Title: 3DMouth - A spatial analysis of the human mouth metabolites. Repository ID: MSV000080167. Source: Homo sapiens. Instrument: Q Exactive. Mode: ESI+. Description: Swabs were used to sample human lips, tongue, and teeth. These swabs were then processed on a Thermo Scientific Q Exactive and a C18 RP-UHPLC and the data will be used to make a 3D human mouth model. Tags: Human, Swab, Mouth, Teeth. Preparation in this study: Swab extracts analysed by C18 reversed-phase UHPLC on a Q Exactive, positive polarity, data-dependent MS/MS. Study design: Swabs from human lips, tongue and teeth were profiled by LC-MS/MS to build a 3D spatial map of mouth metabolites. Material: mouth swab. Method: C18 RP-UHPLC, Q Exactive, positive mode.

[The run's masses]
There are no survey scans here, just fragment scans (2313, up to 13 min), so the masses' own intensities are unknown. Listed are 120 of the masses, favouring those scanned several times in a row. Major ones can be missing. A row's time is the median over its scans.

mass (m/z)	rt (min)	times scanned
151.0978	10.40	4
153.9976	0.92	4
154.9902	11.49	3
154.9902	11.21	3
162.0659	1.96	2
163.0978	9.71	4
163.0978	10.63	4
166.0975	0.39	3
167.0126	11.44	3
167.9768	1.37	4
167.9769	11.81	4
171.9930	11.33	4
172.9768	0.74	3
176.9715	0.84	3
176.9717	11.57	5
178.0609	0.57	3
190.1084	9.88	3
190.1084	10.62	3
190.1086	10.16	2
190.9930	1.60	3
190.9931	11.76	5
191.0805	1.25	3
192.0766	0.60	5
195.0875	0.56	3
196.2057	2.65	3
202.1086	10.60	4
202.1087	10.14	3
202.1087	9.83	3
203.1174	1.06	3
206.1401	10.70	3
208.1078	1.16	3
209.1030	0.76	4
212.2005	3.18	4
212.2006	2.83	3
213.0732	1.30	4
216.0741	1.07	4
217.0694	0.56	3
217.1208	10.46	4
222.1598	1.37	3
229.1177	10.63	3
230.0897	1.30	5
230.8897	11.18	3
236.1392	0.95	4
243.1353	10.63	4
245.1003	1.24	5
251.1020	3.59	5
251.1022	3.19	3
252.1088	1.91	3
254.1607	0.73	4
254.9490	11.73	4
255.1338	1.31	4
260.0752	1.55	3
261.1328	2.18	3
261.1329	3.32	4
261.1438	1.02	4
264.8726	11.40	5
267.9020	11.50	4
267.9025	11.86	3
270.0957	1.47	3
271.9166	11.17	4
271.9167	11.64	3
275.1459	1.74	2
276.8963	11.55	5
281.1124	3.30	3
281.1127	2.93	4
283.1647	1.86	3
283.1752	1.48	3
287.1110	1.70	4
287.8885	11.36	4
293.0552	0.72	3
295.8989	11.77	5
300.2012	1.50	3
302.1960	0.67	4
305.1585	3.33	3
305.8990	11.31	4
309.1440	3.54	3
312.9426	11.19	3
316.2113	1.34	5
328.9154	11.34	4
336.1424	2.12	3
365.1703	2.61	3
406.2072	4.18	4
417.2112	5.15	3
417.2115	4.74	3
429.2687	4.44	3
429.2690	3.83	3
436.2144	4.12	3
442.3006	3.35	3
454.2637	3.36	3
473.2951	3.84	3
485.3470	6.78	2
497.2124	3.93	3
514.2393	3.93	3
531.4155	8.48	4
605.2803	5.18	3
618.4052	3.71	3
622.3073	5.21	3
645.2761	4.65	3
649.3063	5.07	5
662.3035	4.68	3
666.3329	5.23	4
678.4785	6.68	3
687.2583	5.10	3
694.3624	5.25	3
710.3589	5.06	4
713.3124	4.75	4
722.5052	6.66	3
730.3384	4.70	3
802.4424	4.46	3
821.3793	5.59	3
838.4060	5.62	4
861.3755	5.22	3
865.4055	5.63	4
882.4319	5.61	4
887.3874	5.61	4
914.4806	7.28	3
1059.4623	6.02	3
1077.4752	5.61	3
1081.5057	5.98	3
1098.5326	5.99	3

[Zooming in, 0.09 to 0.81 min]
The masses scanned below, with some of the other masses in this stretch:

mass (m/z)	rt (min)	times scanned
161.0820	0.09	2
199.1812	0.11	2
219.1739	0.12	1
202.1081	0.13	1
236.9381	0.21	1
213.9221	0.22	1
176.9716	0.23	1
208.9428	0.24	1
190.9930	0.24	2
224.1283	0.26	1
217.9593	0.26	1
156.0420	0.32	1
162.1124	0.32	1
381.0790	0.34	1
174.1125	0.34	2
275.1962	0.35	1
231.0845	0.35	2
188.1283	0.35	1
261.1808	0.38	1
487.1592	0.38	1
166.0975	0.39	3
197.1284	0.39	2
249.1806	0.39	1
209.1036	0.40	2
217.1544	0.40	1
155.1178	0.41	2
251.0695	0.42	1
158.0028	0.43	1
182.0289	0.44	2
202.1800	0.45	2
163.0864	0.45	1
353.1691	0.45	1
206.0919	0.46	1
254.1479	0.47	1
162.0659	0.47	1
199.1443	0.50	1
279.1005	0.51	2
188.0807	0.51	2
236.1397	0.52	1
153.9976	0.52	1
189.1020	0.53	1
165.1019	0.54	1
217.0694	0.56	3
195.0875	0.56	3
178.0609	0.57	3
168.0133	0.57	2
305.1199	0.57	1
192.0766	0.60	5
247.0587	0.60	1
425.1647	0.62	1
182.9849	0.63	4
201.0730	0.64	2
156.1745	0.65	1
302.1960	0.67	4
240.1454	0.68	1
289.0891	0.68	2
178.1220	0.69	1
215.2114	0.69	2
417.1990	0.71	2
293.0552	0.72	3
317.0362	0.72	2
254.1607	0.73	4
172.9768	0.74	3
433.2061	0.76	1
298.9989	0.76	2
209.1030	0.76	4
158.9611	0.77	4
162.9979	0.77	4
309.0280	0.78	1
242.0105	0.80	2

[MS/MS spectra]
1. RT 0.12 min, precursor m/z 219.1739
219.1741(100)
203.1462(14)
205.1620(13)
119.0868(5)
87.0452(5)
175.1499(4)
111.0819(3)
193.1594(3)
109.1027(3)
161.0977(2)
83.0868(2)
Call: Best ion formula, uncertain: C15H23O+.

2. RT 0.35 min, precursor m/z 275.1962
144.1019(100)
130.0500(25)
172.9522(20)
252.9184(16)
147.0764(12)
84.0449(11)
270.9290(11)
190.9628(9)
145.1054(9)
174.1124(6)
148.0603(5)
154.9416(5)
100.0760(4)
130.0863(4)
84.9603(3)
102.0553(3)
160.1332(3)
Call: Best ion formula, uncertain: C13H27N2O4+. Confidence 0.64.
Assigned peaks:
m/z 174.1124 C8H16NO3+ (loss of C5H11NO)
m/z 148.0603 C5H10NO4+ (loss of C8H17N)
m/z 147.0764 C5H11N2O3+ (loss of C8H16O)
m/z 144.1019 C7H14NO2+ (loss of C6H13NO2)
m/z 130.0500 C5H8NO3+ (loss of C8H19NO)
m/z 100.0760 C5H10NO+ (loss of C8H17NO3)
m/z 84.0449 C4H6NO+ (loss of C9H21NO3)

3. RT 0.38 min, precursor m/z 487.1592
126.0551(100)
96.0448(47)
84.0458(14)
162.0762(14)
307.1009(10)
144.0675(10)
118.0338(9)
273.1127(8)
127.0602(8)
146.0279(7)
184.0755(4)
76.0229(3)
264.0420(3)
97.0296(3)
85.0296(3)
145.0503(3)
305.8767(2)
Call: [M+H]+ of C17H30N2O12S; a weak lead is Mycothiol, CC(=O)NC(CS)C(=O)NC1C(OC2C(O)C(O)C(O)C(O)C2O)OC(CO)C(O)C1O or something close to it. Confidence 0.51.
Assigned peaks:
m/z 162.0762 C6H12NO4+
m/z 146.0279 C5H8NO2S+
m/z 126.0551 C6H8NO2+
m/z 96.0448 C5H6NO+
m/z 84.0458 C4H6NO+
Possible structures for C17H30N2O12S [M+H]+ (probability):
Mycothiol, CC(=O)NC(CS)C(=O)NC1C(OC2C(O)C(O)C(O)C(O)C2O)OC(CO)C(O)C1O 0.36
not listed 0.64

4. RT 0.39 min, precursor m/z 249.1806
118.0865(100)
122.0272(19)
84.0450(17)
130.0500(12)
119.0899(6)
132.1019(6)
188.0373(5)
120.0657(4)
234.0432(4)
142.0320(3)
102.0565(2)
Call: Likely formula C11H24N2O4 ([M+H]+, ion C11H25N2O4+). Confidence 0.73.
Assigned peaks:
m/z 132.1019 C6H14NO2+ (loss of C5H11NO2)
m/z 130.0500 C5H8NO3+
m/z 118.0865 C5H12NO2+ (loss of C6H13NO2)
m/z 84.0450 C4H6NO+

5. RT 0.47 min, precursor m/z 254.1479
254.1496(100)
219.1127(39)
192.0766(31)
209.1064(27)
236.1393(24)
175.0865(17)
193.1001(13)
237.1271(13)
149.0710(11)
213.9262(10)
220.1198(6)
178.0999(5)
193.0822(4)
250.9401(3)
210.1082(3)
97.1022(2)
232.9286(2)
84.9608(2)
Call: Losses from the precursor: H2O to 236.1393, H2O + NH3 to 219.1127. Ranked ion formulas (unconfirmed): C12H20N3O3+, score 0.69. Top candidate: [M+H]+ of C12H19N3O3. Assuming C12H20N3O3+: fragment formulas: 236.1393 C12H18N3O2+, 219.1127 C12H15N2O2+, 192.0766 C9H10N3O2+, 175.0865 C10H11N2O+, 149.0710 C8H9N2O+, 97.1022 C7H13+.

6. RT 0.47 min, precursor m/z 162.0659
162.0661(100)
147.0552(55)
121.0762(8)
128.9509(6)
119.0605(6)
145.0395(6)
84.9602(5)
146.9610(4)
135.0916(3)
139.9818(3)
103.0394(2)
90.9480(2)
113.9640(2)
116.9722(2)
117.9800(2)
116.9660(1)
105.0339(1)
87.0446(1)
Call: Composition C8H8N3O+; not identified further. This scan alone may not settle the call.

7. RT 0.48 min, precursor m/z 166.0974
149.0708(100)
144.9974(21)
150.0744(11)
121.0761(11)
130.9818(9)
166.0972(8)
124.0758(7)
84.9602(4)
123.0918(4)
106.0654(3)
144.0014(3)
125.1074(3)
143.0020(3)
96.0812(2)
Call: Likely formula C8H11N3O ([M+H]+, ion C8H12N3O+). Confidence 0.84.
Assigned peaks:
m/z 166.0972 precursor
m/z 149.0708 C8H9N2O+ (loss of NH3)
m/z 124.0758 C7H10NO+ (loss of CH2N2)
m/z 121.0761 C7H9N2+ (loss of CH3NO)
Possible structures for C8H11N3O [M+H]+ (probability):
(3-amino-4-methylphenyl)urea, Cc1ccc(NC(N)=O)cc1N 0.25
(5-amino-2-methylphenyl)urea, Cc1ccc(N)cc1NC(N)=O 0.11
(3-amino-2-methylphenyl)urea, Cc1c(N)cccc1NC(N)=O 0.03
not listed 0.61

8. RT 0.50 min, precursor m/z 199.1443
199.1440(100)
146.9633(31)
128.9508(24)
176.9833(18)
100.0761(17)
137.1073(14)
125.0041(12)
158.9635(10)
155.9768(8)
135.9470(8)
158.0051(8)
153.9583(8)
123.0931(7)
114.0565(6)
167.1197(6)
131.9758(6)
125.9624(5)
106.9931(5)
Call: Composition C10H19N2O2+; not identified further. This ion alone may not settle the call.

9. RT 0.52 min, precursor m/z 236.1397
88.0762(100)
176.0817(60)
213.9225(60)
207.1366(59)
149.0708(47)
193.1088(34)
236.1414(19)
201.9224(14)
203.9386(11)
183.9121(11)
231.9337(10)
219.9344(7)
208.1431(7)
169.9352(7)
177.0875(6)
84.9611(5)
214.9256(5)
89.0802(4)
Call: Likely formula C12H17N3O2 ([M+H]+, ion C12H18N3O2+). This scan alone may not settle the call. Confidence 0.90.
Assigned peaks:
m/z 236.1414 precursor
m/z 208.1431 C11H18N3O+ (loss of CO)
m/z 176.0817 C9H10N3O+ (loss of C3H8O)
m/z 149.0708 C8H9N2O+ (loss of C4H9NO)
m/z 88.0762 C4H10NO+ (loss of C8H8N2O)
Possible structures for C12H17N3O2 [M+H]+ (probability):
N-(3-amino-4-methylphenyl)morpholine-4-carboxamide, Cc1ccc(NC(=O)N2CCOCC2)cc1N 0.21
N-(5-amino-2-methylphenyl)morpholine-4-carboxamide, Cc1ccc(N)cc1NC(=O)N1CCOCC1 0.04
not listed 0.75

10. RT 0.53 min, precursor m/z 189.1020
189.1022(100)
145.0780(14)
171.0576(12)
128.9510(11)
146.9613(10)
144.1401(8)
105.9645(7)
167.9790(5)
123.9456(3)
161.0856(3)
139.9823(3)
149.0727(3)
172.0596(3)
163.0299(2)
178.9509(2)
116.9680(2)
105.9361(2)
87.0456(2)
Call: Best ion formula, uncertain: C11H13N2O+. This spectrum alone may not be enough to confirm it.

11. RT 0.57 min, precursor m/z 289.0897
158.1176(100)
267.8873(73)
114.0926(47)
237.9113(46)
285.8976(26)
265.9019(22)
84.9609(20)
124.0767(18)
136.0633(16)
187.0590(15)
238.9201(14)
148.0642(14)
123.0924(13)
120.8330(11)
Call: Small ions: 124.0767 C7H10NO+, 123.0924 C7H11N2+, 114.0926 C6H12NO+.

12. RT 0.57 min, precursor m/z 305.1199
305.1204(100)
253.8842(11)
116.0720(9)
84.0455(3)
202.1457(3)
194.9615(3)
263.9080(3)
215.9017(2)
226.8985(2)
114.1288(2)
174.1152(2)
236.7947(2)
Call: Small ions: 116.0720 C5H10NO2+, 114.1288 C7H16N+, 84.0455 C4H6NO+.

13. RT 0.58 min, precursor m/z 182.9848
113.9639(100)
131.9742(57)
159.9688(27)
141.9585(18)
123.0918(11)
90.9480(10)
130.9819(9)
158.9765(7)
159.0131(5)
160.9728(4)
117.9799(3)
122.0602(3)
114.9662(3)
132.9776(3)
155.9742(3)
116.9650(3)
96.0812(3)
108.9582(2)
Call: Likely inorganic or metal-containing ion. Confidence 0.80.

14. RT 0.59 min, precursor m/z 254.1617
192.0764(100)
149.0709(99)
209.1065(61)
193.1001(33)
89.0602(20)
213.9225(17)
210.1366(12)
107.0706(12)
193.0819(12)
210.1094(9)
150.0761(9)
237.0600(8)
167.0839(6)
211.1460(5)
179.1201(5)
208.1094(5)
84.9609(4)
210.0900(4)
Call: Small ions: 107.0706 C4H11O3+, 89.0602 C4H9O2+.

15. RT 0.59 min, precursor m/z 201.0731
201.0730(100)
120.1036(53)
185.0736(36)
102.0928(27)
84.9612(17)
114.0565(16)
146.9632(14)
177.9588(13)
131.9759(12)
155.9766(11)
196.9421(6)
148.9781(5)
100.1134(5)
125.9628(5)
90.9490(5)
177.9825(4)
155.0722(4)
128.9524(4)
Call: Unknown.

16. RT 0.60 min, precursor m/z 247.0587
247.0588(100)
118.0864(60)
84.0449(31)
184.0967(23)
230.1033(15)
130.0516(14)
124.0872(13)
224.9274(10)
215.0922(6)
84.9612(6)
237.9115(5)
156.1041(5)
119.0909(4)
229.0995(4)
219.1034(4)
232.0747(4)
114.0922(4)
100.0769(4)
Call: Best ion formula, uncertain: C9H12KN4O2+. This ion alone may not settle the call.

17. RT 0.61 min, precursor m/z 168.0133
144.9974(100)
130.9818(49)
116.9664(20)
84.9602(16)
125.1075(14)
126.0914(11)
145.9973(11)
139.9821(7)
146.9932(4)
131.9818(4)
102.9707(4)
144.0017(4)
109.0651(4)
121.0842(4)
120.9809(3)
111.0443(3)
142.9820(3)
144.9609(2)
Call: Likely inorganic or metal-containing ion. This scan alone may not settle the call. Confidence 0.78.

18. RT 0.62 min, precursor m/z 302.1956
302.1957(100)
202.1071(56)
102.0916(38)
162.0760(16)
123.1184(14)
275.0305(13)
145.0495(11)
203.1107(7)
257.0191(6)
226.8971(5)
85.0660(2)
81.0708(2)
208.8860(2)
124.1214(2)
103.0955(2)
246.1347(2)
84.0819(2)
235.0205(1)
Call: [M+H]+ of C15H27NO5; best candidate, uncertain: CC1(C)CC(O)CC(C)(C)N1CCOC(=O)CCC(=O)O. Confidence 0.52.
Assigned peaks:
m/z 302.1957 precursor
m/z 202.1071 C9H16NO4+ (loss of C6H12O)
m/z 162.0760 C6H12NO4+ (loss of C9H16O)
m/z 145.0495 C6H9O4+ (loss of C9H19NO)
m/z 123.1184 C9H15+ (loss of C6H13NO5)
m/z 102.0916 C5H12NO+
m/z 85.0660 C5H9O+
Possible structures for C15H27NO5 [M+H]+ (probability):
CC1(C)CC(O)CC(C)(C)N1CCOC(=O)CCC(=O)O 0.52
not listed 0.48

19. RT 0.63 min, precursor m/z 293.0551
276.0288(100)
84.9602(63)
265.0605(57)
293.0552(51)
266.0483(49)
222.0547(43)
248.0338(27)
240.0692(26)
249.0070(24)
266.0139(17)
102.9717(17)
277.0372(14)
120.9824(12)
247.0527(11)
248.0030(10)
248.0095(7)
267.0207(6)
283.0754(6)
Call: Probably not a sample metabolite as such: iron adduct ion, FeC10H18N2O3Na+. Confidence 0.80.

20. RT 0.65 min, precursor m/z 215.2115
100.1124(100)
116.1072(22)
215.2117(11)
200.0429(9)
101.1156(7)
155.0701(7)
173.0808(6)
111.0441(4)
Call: Likely formula C12H26N2O ([M+H]+, ion C12H27N2O+). Confidence 0.87.
Assigned peaks:
m/z 215.2117 precursor
m/z 116.1072 C6H14NO+ (loss of C6H13N)
m/z 100.1124 C6H14N+ (loss of C6H13NO)

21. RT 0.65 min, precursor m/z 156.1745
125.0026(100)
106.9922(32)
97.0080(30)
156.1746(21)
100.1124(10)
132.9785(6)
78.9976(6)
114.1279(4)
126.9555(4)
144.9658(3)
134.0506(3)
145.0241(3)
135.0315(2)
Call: Composition C10H22N+; not identified further. Much of the strong signal is not assigned to this ion.

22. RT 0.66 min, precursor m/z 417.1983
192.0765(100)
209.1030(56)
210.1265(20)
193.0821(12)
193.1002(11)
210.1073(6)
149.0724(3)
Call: Best ion formula, uncertain: C18H25N8O4+. This ion alone may not settle the call. Confidence 0.77.
Assigned peaks:
m/z 209.1030 C9H13N4O2+
m/z 192.0765 C9H10N3O2+

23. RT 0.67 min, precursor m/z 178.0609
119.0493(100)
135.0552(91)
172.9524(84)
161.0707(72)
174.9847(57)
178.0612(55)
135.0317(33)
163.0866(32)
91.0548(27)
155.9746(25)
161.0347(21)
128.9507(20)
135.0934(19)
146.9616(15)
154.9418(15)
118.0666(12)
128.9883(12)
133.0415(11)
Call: Composition C8H8N3O2+; not identified further.

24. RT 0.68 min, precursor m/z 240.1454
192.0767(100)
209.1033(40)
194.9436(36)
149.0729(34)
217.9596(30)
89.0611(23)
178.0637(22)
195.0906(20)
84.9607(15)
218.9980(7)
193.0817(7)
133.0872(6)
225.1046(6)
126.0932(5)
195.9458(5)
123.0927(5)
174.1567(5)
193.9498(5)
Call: Best ion formula, uncertain: C10H18N5O2+. This ion alone may not settle the call. Much of the strong signal is not assigned to this ion.

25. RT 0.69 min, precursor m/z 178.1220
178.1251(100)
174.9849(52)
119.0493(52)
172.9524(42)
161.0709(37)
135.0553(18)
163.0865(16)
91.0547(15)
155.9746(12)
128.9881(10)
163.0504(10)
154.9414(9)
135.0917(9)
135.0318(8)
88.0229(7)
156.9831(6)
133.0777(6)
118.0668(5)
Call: Losses from the precursor: C3H9N to 119.0493. Small ions: 135.0917 C8H11N2+, 91.0547 C7H7+.

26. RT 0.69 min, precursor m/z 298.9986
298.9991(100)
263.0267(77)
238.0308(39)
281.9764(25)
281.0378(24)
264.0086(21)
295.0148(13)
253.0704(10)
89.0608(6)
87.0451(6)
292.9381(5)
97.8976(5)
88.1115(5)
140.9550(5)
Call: Small ions: 89.0608 C4H9O2+, 88.1115 C5H14N+, 87.0451 C4H7O2+.

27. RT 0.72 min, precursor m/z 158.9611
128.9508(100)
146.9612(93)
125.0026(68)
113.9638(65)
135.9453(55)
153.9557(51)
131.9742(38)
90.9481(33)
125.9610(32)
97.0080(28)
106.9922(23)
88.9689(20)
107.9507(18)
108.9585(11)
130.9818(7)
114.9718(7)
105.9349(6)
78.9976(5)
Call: Likely inorganic or metal-containing ion. Confidence 0.80.

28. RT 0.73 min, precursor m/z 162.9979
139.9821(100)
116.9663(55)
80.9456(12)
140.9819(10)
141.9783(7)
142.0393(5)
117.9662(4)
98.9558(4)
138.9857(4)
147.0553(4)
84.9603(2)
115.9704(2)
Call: Likely inorganic or metal-containing ion. Confidence 0.80.

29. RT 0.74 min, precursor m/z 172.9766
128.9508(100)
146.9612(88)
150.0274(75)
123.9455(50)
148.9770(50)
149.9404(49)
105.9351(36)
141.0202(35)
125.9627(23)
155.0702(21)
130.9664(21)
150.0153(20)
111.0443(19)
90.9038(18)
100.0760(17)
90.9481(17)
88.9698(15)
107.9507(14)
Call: Likely inorganic or metal-containing ion. Confidence 0.80.

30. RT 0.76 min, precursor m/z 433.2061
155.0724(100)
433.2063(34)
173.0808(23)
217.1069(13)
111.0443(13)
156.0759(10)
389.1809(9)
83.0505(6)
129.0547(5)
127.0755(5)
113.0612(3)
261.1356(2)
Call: Composition C20H33O10+; not identified further. Much of the strong signal is not assigned to this ion.

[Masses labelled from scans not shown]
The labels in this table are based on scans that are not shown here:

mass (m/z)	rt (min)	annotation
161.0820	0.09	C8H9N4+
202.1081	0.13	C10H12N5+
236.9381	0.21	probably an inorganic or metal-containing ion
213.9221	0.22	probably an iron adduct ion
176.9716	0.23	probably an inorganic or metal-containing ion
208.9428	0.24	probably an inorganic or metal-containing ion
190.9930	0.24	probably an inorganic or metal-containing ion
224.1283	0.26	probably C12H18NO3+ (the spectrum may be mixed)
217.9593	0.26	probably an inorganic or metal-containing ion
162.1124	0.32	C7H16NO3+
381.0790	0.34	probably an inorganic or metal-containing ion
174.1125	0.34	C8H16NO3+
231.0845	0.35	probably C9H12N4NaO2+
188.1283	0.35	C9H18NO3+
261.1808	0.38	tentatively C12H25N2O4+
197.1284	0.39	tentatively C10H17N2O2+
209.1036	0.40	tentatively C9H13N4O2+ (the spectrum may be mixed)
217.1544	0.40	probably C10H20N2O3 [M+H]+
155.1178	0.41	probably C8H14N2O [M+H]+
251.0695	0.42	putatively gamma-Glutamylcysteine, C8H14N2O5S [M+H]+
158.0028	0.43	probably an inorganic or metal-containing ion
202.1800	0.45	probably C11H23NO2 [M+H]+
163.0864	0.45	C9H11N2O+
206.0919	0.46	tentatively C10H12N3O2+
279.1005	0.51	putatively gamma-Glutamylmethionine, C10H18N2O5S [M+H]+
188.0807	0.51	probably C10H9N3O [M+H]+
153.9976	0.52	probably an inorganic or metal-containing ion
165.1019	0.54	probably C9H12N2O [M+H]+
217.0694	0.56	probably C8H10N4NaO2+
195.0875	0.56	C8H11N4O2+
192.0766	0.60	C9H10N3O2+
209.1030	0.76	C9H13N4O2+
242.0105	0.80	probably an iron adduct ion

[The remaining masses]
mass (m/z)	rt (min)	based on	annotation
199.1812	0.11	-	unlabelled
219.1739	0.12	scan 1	tentatively C15H23O+
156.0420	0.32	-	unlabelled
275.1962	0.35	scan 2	tentatively C13H27N2O4+
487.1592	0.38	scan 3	tentatively Mycothiol or an isomer, C17H30N2O12S [M+H]+
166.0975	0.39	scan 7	probably C8H11N3O [M+H]+
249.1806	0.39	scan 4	probably C11H24N2O4 [M+H]+
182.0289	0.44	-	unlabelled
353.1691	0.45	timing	probably [2M+Na]+ of the molecule that gives 166.0975 (C8H11N3O)
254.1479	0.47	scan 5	unlabelled
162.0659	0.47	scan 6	probably C8H8N3O+
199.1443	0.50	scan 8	probably C10H19N2O2+
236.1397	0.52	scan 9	probably C12H17N3O2 [M+H]+
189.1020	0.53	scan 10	tentatively C11H13N2O+
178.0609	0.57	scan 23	probably C8H8N3O2+
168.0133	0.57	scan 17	probably an inorganic or metal-containing ion
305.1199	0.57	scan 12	unlabelled
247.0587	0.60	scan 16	tentatively C9H12KN4O2+
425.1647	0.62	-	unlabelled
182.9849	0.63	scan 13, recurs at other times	probably an inorganic or metal-containing ion (perhaps background, or a peak's tail)
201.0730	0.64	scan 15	unlabelled
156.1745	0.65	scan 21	probably C10H22N+ (the spectrum may be mixed)
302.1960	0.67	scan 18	tentatively CC1(C)CC(O)CC(C)(C)N1CCOC(=O)CCC(=O)O, C15H27NO5 [M+H]+, usually a lab contaminant
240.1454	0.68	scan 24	tentatively C10H18N5O2+ (the spectrum may be mixed)
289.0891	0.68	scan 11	unlabelled
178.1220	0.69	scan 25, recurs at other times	unlabelled (perhaps background, or a peak's tail)
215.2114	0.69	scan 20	probably C12H26N2O [M+H]+
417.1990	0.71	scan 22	tentatively C18H25N8O4+
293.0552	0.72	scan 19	probably an iron adduct ion
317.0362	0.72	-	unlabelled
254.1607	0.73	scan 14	unlabelled
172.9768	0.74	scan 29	probably an inorganic or metal-containing ion
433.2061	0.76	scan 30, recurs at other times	probably C20H33O10+ (the spectrum may be mixed) (perhaps background, or a peak's tail)
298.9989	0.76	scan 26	unlabelled
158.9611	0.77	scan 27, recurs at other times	probably an inorganic or metal-containing ion (perhaps background, or a peak's tail)
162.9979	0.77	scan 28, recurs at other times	probably an inorganic or metal-containing ion (perhaps background, or a peak's tail)
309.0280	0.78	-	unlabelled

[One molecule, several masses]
- At 0.39 min, 2 masses probably come from one molecule, C8H11N3O: 166.0975 [M+H]+ and 353.1691 [2M+Na]+.